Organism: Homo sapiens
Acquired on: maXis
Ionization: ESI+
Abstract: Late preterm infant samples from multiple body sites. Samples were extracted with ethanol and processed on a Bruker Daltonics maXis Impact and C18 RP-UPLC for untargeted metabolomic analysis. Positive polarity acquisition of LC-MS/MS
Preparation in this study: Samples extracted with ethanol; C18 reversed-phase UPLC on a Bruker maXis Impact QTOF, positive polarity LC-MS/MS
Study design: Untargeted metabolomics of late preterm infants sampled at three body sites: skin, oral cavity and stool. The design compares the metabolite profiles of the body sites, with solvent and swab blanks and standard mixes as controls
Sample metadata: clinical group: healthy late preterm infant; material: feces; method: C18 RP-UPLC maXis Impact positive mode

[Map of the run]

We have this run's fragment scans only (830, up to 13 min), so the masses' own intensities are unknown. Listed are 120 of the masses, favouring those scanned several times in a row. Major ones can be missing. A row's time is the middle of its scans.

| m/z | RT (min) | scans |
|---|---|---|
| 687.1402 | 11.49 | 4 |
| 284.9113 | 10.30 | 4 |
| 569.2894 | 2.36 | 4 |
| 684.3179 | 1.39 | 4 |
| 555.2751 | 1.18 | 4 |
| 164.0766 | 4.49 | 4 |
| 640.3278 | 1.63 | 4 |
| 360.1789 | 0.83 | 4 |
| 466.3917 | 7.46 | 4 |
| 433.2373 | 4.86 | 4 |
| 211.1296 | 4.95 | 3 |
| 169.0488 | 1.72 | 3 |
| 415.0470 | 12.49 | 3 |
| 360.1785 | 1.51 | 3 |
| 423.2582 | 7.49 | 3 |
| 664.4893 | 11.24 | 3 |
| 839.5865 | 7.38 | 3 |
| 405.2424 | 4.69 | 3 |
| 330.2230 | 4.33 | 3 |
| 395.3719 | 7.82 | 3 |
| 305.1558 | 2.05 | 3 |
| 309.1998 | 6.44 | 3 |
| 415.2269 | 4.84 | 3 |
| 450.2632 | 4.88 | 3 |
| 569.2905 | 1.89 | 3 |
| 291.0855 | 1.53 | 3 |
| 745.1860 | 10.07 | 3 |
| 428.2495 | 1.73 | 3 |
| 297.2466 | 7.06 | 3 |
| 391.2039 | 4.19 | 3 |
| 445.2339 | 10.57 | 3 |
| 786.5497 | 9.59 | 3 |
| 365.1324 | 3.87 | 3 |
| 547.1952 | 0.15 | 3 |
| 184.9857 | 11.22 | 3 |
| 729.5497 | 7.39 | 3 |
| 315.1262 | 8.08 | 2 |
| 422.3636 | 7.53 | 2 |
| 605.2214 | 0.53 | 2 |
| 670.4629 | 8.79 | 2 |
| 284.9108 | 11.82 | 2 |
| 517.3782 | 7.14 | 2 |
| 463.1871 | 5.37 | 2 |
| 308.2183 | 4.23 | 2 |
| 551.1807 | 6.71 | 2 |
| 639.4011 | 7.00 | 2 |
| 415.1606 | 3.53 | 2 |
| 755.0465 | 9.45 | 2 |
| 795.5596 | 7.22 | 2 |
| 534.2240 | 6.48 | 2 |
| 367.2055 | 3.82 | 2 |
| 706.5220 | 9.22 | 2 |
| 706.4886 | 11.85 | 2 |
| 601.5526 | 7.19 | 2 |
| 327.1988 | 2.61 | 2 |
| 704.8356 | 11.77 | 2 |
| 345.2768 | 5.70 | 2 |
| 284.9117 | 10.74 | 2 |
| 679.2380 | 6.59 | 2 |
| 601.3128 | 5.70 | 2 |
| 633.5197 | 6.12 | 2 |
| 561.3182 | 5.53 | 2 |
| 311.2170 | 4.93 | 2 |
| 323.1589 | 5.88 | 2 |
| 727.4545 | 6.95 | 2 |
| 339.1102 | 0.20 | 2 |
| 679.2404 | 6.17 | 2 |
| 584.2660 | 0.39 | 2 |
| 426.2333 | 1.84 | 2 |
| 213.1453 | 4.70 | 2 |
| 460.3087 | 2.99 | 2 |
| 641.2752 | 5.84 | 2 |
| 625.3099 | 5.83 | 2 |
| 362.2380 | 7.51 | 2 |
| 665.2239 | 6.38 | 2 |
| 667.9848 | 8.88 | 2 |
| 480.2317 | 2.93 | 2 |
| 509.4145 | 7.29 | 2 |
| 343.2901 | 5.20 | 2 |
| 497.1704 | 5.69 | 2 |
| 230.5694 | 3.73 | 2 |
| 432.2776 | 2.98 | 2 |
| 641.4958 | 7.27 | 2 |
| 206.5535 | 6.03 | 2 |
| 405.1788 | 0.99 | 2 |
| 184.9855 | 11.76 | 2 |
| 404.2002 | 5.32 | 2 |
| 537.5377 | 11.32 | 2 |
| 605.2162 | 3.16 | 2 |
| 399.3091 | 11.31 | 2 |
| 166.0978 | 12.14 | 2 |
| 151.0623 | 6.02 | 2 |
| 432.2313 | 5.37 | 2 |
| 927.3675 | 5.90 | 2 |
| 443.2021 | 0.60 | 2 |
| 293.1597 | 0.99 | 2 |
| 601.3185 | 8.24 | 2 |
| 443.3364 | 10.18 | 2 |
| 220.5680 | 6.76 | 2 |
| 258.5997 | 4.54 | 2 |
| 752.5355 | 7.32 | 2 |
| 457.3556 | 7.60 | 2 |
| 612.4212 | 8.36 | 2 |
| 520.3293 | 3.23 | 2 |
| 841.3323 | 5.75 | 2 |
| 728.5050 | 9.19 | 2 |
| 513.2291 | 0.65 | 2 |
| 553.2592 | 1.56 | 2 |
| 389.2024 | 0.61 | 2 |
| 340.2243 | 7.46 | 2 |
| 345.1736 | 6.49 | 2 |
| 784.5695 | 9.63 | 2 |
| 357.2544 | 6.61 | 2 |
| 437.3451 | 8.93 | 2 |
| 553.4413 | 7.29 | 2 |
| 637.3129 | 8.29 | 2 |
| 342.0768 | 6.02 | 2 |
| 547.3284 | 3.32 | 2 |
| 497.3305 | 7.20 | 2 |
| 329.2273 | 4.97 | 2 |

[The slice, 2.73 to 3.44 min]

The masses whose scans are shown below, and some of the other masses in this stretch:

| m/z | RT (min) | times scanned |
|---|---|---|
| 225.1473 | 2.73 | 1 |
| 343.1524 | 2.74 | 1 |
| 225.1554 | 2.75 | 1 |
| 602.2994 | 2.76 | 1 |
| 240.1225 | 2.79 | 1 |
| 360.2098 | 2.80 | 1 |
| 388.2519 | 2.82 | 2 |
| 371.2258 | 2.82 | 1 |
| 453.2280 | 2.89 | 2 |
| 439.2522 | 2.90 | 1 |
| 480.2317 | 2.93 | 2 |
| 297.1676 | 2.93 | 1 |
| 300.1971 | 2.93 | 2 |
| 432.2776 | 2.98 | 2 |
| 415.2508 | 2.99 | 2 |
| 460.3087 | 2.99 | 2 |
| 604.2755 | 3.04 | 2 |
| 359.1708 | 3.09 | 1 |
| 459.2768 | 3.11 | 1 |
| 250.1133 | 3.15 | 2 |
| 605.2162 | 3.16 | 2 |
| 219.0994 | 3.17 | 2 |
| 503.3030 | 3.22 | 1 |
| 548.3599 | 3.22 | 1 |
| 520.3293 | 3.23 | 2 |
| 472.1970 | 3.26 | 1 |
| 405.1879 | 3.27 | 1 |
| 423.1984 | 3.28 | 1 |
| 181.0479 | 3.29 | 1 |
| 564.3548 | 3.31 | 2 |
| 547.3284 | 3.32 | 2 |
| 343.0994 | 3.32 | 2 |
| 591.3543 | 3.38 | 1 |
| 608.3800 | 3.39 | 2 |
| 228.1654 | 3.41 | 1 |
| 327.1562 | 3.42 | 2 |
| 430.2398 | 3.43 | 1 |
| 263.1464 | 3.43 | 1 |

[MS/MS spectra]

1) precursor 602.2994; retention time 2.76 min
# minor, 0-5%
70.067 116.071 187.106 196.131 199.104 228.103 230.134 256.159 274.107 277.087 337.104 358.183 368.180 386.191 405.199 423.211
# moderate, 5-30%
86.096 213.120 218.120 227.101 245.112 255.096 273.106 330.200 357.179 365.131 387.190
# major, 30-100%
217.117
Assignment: Ion C26H44N5O11+, likely [M+H]+ of C26H43N5O11; structure open. Estimated probability 0.94. Class: Polypeptides.
Peak formulas, by exact mass:
  86.096 = C5H12N+
  116.071 = C5H10NO2+
  217.117 = C9H17N2O4+
  227.101 = C10H15N2O4+
  245.112 = C10H17N2O5+
  255.096 = C11H15N2O5+
  273.106 = C11H17N2O6+
  357.179 = C15H25N4O6+
  368.180 = C17H26N3O6+
  387.190 = C16H27N4O7+

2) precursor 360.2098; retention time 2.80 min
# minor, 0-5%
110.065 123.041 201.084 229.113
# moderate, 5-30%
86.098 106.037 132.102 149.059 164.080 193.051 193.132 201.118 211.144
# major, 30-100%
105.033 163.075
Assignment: Ion C16H30N3O6+, likely [M+H]+ of C16H29N3O6; structure open. A better scan would help confirm this. Estimated probability 0.90.
Peak formulas, by exact mass:
  86.098 = C5H12N+
  105.033 = C7H5O+
  132.102 = C6H14NO2+
  149.059 = C9H9O2+
  163.075 = C10H11O2+
  193.132 = C11H17N2O+
  201.084 = C8H13N2O4+
  211.144 = C11H19N2O2+
Ranked candidates for C16H29N3O6 [M+H]+:
  8% Leu-Asp-Leu, CC(C)CC(N)C(=O)NC(CC(=O)O)C(=O)NC(CC(C)C)C(=O)O
  5% Leu-Asp-Ile, CCC(C)C(NC(=O)C(CC(=O)O)NC(=O)C(N)CC(C)C)C(=O)O
  87% something else

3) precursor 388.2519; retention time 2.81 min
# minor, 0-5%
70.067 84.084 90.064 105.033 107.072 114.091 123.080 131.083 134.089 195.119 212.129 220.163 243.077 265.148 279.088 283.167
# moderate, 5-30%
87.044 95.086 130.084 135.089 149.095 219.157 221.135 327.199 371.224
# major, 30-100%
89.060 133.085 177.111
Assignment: [M+NH4]+ of C16H34O9, probably Octaethylene glycol, OCCOCCOCCOCCOCCOCCOCCOCCO. Estimated probability 0.87. Class: Organooxygen compounds.
Peak formulas, by exact mass:
  87.044 = C4H7O2+
  89.060 = C4H9O2+
  95.086 = C7H11+
  133.085 = C6H13O3+
  149.095 = C10H13O+
  177.111 = C8H17O4+
  327.199 = C14H31O8+
  371.224 = C16H35O9+
Ranked candidates for C16H34O9 [M+NH4]+:
  87% Octaethylene glycol, OCCOCCOCCOCCOCCOCCOCCOCCO
  13% something else

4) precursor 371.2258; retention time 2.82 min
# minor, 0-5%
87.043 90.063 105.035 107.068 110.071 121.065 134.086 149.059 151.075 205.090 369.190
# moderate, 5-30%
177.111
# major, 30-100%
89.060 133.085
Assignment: Appears at about the same time as scan 3, and together they fit one molecule, C16H34O9, as [M+NH4]+ there and [M+H]+ here. Best structure, with high confidence: Octaethylene glycol, OCCOCCOCCOCCOCCOCCOCCOCCO (C16H34O9, [M+H]+). Estimated probability 0.91. Class: Organooxygen compounds.
Peak formulas, by exact mass:
  87.043 = C4H7O2+
  89.060 = C4H9O2+
  133.085 = C6H13O3+
  149.059 = C9H9O2+
  177.111 = C8H17O4+
Ranked candidates for C16H34O9 [M+H]+:
  91% Octaethylene glycol, OCCOCCOCCOCCOCCOCCOCCOCCO
  9% something else

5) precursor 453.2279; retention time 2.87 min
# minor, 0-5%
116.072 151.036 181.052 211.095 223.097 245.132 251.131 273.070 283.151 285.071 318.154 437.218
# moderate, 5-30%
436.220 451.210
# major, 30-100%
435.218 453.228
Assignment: Formula only (level 4): ion C21H26FN10O+; adduct uncertain.
Peak formulas, by exact mass:
  251.131 = C12H16FN4O+
  435.218 = C21H24FN10+
  453.228 = C21H26FN10O+ precursor

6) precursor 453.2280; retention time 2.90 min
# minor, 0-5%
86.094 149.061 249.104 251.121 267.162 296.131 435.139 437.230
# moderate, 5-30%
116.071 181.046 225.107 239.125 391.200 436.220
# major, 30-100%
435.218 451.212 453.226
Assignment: Neutral losses: H2O to 435.218. Fragments with one fitting formula: 116.071 C5H10NO2+, 86.094 C5H12N+. Ranked ion formulas (unconfirmed): C25H30FN4O3+, score 0.17.

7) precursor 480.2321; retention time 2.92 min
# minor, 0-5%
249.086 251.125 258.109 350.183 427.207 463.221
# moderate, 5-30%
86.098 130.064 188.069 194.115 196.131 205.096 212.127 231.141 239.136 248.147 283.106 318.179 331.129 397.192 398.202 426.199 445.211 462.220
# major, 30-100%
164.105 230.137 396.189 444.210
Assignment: Ion C23H34N3O8+, likely [M+H]+ of C23H33N3O8; structure open. Estimated probability 0.86. Class: Carboxylic acids and derivatives. A better scan would help confirm this.
Peak formulas, by exact mass:
  86.098 = C5H12N+
  130.064 = C9H8N+
  164.105 = C10H14NO+
  188.069 = C11H10NO2+
  194.115 = C11H16NO2+
  196.131 = C11H18NO2+
  205.096 = C11H13N2O2+
  212.127 = C11H18NO3+
  230.137 = C11H20NO4+
  239.136 = C12H19N2O3+
  248.147 = C11H22NO5+
  318.179 = C17H24N3O3+
  350.183 = C21H24N3O2+
  396.189 = C22H26N3O4+
  426.199 = C23H28N3O5+
  444.210 = C23H30N3O6+
  462.220 = C23H32N3O7+
Ranked candidates for C23H33N3O8 [M+H]+:
  12% CC(C)CC(NCC(=O)C(O)C(O)C(O)CO)C(=O)NC(Cc1c[nH]c2ccccc12)C(=O)O (in silico)
  4% CCC(C)C(NCC(=O)C(O)C(O)C(O)CO)C(=O)NC(Cc1c[nH]c2ccccc12)C(=O)O (in silico)
  84% something else

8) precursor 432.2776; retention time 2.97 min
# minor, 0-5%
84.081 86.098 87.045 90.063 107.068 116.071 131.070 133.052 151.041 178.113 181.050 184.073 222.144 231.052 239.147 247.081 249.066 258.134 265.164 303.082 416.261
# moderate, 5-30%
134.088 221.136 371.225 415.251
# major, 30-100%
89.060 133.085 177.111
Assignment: [M+NH4]+ of C18H38O10, probably Nonaethylene glycol, OCCOCCOCCOCCOCCOCCOCCOCCOCCO. Estimated probability 0.86. Class: Organooxygen compounds.
Peak formulas, by exact mass:
  87.045 = C4H7O2+
  89.060 = C4H9O2+
  133.085 = C6H13O3+
  177.111 = C8H17O4+
  221.136 = C10H21O5+
  371.225 = C16H35O9+
  415.251 = C18H39O10+
Ranked candidates for C18H38O10 [M+NH4]+:
  86% Nonaethylene glycol, OCCOCCOCCOCCOCCOCCOCCOCCOCCO
  14% something else

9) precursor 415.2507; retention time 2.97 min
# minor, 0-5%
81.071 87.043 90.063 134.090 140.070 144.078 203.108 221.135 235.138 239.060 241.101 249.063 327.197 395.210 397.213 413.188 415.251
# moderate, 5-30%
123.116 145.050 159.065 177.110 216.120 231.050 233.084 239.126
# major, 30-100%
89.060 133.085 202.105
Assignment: Comes out with scan 8, and the two masses fit one molecule, C18H38O10, as [M+NH4]+ there and [M+H]+ here. [M+H]+ of C18H38O10; best candidate, uncertain: Nonaethylene glycol, OCCOCCOCCOCCOCCOCCOCCOCCOCCO. Estimated probability 0.67.
Peak formulas, by exact mass:
  81.071 = C6H9+
  87.043 = C4H7O2+
  89.060 = C4H9O2+
  123.116 = C9H15+
  133.085 = C6H13O3+
  145.050 = C6H9O4+
  159.065 = C7H11O4+
  177.110 = C8H17O4+
  415.251 = C18H39O10+ precursor
Ranked candidates for C18H38O10 [M+H]+:
  67% Nonaethylene glycol, OCCOCCOCCOCCOCCOCCOCCOCCOCCO
  33% something else

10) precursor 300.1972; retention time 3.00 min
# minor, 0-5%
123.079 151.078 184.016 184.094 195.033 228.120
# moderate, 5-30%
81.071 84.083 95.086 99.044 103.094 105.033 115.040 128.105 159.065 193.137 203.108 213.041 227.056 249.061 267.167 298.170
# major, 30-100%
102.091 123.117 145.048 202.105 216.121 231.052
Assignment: Reads as magnesium adduct ion (MgC12H31NO4Na+). Estimated probability 0.56.

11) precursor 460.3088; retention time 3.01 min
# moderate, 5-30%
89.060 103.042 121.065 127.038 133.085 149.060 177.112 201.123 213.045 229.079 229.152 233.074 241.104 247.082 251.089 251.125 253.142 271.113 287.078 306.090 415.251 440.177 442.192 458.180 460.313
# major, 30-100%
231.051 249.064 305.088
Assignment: Ion formula probably C20H46NO10+. A better scan would help confirm this.

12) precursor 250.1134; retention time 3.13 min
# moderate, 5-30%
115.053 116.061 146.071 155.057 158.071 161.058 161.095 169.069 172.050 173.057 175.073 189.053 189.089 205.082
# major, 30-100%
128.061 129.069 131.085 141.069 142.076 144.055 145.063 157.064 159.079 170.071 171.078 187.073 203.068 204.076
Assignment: Ion formula probably C14H17O4+. What was isolated is the M+1 isotope of that ion. Estimated probability 0.78.

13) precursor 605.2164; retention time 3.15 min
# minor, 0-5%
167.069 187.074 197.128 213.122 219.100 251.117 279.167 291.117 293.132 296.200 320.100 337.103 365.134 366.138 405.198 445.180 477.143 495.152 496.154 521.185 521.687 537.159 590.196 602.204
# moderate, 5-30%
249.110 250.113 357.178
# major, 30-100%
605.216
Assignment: Tentatively COc1cc(C2c3c(cc(OC)c(OC)c3O)CC(CO)C2COC2OC(CO)C(O)C(O)C2O)cc(OC)c1O or a related isomer (C28H38O13, [M+Na]+). Estimated probability 0.52.
Peak formulas, by exact mass:
  213.122 = C13H18NaO+
  337.103 = C18H18NaO5+
  357.178 = C23H26NaO2+
  365.134 = C20H22NaO5+
  495.152 = C23H27O12+
  605.216 = C28H38NaO13+ precursor

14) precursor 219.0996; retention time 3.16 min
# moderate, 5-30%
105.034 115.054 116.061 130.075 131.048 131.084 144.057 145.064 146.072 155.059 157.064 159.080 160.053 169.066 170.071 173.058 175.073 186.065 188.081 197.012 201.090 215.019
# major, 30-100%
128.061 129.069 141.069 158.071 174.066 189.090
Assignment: Ion formula C13H15O3+; adduct and structure open. Estimated probability 1.00.
Peak formulas, by exact mass:
  105.034 = C7H5O+
  115.054 = C9H7+
  129.069 = C10H9+
  131.048 = C9H7O+
  131.084 = C10H11+
  141.069 = C11H9+
  145.064 = C10H9O+
  157.064 = C11H9O+
  159.080 = C11H11O+
  173.058 = C11H9O2+
  175.073 = C11H11O2+
  189.090 = C12H13O2+
  201.090 = C13H13O2+
Ranked candidates for C13H16O4 [M+H-H2O]+:
  23% COc1cc(C2OCC3COCC32)ccc1O
  9% COc1ccc(C2OCC3COCC32)cc1O
  4% COc1cc(C23COCC2COC3)ccc1O
  64% something else

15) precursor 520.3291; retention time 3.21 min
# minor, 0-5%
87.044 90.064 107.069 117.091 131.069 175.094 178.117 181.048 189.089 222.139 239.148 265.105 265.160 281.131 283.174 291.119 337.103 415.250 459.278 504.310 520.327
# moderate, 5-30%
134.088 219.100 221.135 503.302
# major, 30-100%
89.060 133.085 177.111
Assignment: Tentative: undecaethylene glycol (C22H46O12, [M+NH4]+), OCCOCCOCCOCCOCCOCCOCCOCCOCCOCCOCCO, or a close isomer. Class: Organic oxygen compounds / Organooxygen compounds.
Peak formulas, by exact mass:
  87.044 = C4H7O2+
  89.060 = C4H9O2+
  131.069 = C6H11O3+
  133.085 = C6H13O3+
  175.094 = C8H15O4+
  177.111 = C8H17O4+
  221.135 = C10H21O5+
  503.302 = C22H47O12+
  520.327 = C22H50NO12+ precursor

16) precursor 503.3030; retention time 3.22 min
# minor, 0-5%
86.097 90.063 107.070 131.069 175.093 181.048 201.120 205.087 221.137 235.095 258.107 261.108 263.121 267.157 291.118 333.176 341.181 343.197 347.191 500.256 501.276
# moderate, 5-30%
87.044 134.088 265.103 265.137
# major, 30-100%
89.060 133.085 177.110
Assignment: Elutes with scan 15, and the two masses fit one molecule, C22H46O12, as [M+NH4]+ there and [M+H]+ here. undecaethylene glycol, C22H46O12, [M+H]+, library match (level 2). SMILES OCCOCCOCCOCCOCCOCCOCCOCCOCCOCCOCCO.
Peak formulas, by exact mass:
  87.044 = C4H7O2+
  89.060 = C4H9O2+
  107.070 = C4H11O3+
  131.069 = C6H11O3+
  133.085 = C6H13O3+
  177.110 = C8H17O4+
  221.137 = C10H21O5+

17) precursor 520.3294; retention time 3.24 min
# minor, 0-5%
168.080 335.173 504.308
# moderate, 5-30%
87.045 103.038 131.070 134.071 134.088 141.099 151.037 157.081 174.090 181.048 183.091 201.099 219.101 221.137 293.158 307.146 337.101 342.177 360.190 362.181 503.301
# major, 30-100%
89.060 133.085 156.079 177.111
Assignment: Elutes with scan 16, and together they fit one molecule, C22H46O12, as [M+H]+ there and [M+NH4]+ here. The ion is then C22H50NO12+.
Peak formulas, by exact mass:
  87.045 = C4H7O2+
  89.060 = C4H9O2+
  103.038 = C4H7O3+
  131.070 = C6H11O3+
  133.085 = C6H13O3+
  151.037 = C8H7O3+
  156.079 = C11H10N+
  168.080 = C12H10N+
  174.090 = C11H12NO+
  177.111 = C8H17O4+
  181.048 = C9H9O4+
  219.101 = C13H15O3+
  221.137 = C10H21O5+
  503.301 = C22H47O12+

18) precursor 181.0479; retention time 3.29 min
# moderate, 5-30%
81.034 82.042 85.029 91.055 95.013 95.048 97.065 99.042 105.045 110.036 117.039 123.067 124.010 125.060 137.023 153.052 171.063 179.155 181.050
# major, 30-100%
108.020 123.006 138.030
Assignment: Ion formula C9H9O4+; adduct and structure open. Estimated probability 1.00.
Peak formulas, by exact mass:
  81.034 = C5H5O+
  85.029 = C4H5O2+
  91.055 = C7H7+
  95.013 = C5H3O2+
  95.048 = C6H7O+
  97.065 = C6H9O+
  99.042 = C5H7O2+
  125.060 = C7H9O2+
  137.023 = C7H5O3+
  153.052 = C8H9O3+
  181.050 = C9H9O4+ precursor

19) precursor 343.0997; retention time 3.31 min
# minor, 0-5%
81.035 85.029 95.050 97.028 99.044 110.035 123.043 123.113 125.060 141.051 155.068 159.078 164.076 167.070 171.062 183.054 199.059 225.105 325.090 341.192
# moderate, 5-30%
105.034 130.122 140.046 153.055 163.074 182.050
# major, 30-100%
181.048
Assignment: Tentatively COc1cc(C(=O)OCC2OC(O)C(O)C(O)C2O)cc(OC)c1O or a related isomer (C15H20O10, [M+H-H2O]+). Estimated probability 0.54. Class: Tannins.
Peak formulas, by exact mass:
  105.034 = C7H5O+
  153.055 = C8H9O3+
  163.074 = C10H11O2+
  181.048 = C9H9O4+

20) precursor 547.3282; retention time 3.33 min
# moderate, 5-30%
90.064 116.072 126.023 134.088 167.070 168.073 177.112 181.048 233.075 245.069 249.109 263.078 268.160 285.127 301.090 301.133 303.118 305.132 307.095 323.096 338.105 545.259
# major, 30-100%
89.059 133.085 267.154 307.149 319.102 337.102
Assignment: Ion formula probably C24H51O13+. A better scan would help confirm this. Some main peaks are unassigned, so the spectrum may be mixed.

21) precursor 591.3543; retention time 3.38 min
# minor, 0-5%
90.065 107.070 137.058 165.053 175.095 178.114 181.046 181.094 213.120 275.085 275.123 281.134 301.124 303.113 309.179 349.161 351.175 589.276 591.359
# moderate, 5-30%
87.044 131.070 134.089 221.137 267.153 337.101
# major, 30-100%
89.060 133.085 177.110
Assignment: [M+H]+ of C26H54O14. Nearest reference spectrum HO-PEG13-OH, OCCOCCOCCOCCOCCOCCOCCOCCOCCOCCOCCOCCOCCO; the fit is partial, so an isomer is as likely.
Peak formulas, by exact mass:
  87.044 = C4H7O2+
  89.060 = C4H9O2+
  131.070 = C6H11O3+
  133.085 = C6H13O3+
  175.095 = C8H15O4+
  177.110 = C8H17O4+
  221.137 = C10H21O5+
  591.359 = C26H55O14+ precursor

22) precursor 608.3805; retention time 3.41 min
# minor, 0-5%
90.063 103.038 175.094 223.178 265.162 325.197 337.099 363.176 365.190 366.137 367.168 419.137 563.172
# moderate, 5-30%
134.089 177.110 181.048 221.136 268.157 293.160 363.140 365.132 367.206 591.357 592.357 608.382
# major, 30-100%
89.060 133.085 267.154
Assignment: Comes out with scan 21, and the two masses fit one molecule, C26H54O14, as [M+H]+ there and [M+NH4]+ here. The ion is then C26H58NO14+.
Peak formulas, by exact mass:
  89.060 = C4H9O2+
  133.085 = C6H13O3+
  177.110 = C8H17O4+
  181.048 = C9H9O4+
  221.136 = C10H21O5+
  293.160 = C13H25O7+
  591.357 = C26H55O14+
  592.357 = C25H54NO14+
  608.382 = C26H58NO14+ precursor

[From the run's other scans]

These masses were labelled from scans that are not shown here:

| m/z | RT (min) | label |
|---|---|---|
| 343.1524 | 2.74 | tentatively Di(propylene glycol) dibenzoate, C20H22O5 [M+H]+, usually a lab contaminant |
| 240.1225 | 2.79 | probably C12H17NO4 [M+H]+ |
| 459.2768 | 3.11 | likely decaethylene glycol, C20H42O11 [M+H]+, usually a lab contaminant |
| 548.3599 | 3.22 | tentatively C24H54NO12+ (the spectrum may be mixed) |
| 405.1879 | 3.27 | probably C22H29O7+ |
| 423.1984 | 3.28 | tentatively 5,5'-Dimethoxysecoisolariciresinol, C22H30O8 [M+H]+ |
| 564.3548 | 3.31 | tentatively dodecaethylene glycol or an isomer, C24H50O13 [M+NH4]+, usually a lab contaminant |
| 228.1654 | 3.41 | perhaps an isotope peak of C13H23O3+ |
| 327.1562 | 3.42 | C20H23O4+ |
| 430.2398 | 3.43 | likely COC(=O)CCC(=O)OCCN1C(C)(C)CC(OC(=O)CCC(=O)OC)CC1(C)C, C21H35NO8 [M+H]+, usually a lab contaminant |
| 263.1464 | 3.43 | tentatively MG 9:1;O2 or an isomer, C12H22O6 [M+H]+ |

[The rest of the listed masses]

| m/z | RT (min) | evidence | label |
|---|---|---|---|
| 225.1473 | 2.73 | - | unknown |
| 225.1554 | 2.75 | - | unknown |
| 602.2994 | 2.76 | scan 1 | probably C26H43N5O11 [M+H]+ |
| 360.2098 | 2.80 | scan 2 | probably C16H29N3O6 [M+H]+ |
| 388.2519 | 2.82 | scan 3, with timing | probably [M+NH4]+ of the molecule that gives 371.2258 (Octaethylene glycol), usually a lab contaminant |
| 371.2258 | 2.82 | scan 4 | Octaethylene glycol, C16H34O9 [M+H]+, usually a lab contaminant |
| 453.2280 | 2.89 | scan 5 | C21H26FN10O+ |
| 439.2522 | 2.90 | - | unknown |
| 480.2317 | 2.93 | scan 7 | probably C23H33N3O8 [M+H]+ |
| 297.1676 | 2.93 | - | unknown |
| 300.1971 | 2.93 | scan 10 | probably a magnesium adduct ion |
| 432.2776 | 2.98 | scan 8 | likely Nonaethylene glycol, C18H38O10 [M+NH4]+, usually a lab contaminant |
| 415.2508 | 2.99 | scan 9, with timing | probably [M+H]+ of the molecule that gives 432.2776 (likely Nonaethylene glycol), usually a lab contaminant |
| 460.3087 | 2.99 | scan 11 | tentatively C20H46NO10+ |
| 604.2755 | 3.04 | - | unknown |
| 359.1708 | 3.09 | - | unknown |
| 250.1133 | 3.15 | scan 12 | perhaps an isotope peak of C14H17O4+ |
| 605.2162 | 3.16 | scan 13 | tentatively COc1cc(C2c3c(cc(OC)c(OC)c3O)CC(CO)C2COC2OC(CO)C(O)C(O)C2O)cc(OC)c1O or an isomer, C28H38O13 [M+Na]+ |
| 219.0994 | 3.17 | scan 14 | C13H15O3+ |
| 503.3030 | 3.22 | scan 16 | putatively undecaethylene glycol, C22H46O12 [M+H]+, usually a lab contaminant |
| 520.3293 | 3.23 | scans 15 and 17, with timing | probably [M+NH4]+ of the molecule that gives 503.3030 (putatively undecaethylene glycol), usually a lab contaminant |
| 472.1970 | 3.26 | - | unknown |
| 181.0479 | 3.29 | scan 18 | C9H9O4+ |
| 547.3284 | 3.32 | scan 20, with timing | probably [M+H]+ of the molecule that gives 564.3548 (tentatively dodecaethylene glycol or an isomer), usually a lab contaminant |
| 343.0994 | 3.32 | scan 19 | tentatively COc1cc(C(=O)OCC2OC(O)C(O)C(O)C2O)cc(OC)c1O or an isomer, C15H20O10 [M+H-H2O]+ |
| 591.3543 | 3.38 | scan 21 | tentatively HO-PEG13-OH or an isomer, C26H54O14 [M+H]+, usually a lab contaminant |
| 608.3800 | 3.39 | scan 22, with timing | probably [M+NH4]+ of the molecule that gives 591.3543 (tentatively HO-PEG13-OH or an isomer), usually a lab contaminant |

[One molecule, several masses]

- At 2.82 min, 2 masses probably come from one molecule, Octaethylene glycol (C16H34O9), usually a lab contaminant: 371.2258 [M+H]+ and 388.2519 [M+NH4]+.
- At 2.98 min, 2 masses probably come from one molecule, likely Nonaethylene glycol (C18H38O10), usually a lab contaminant: 432.2776 [M+NH4]+ and 415.2508 [M+H]+.
- At 3.22 min, 2 masses probably come from one molecule, putatively undecaethylene glycol (C22H46O12), usually a lab contaminant: 503.3030 [M+H]+ and 520.3293 [M+NH4]+.
- At 3.31 min, 2 masses probably come from one molecule, tentatively dodecaethylene glycol or an isomer (C24H50O13), usually a lab contaminant: 564.3548 [M+NH4]+ and 547.3284 [M+H]+.
- At 3.38 min, 2 masses probably come from one molecule, tentatively HO-PEG13-OH or an isomer (C26H54O14), usually a lab contaminant: 591.3543 [M+H]+ and 608.3800 [M+NH4]+.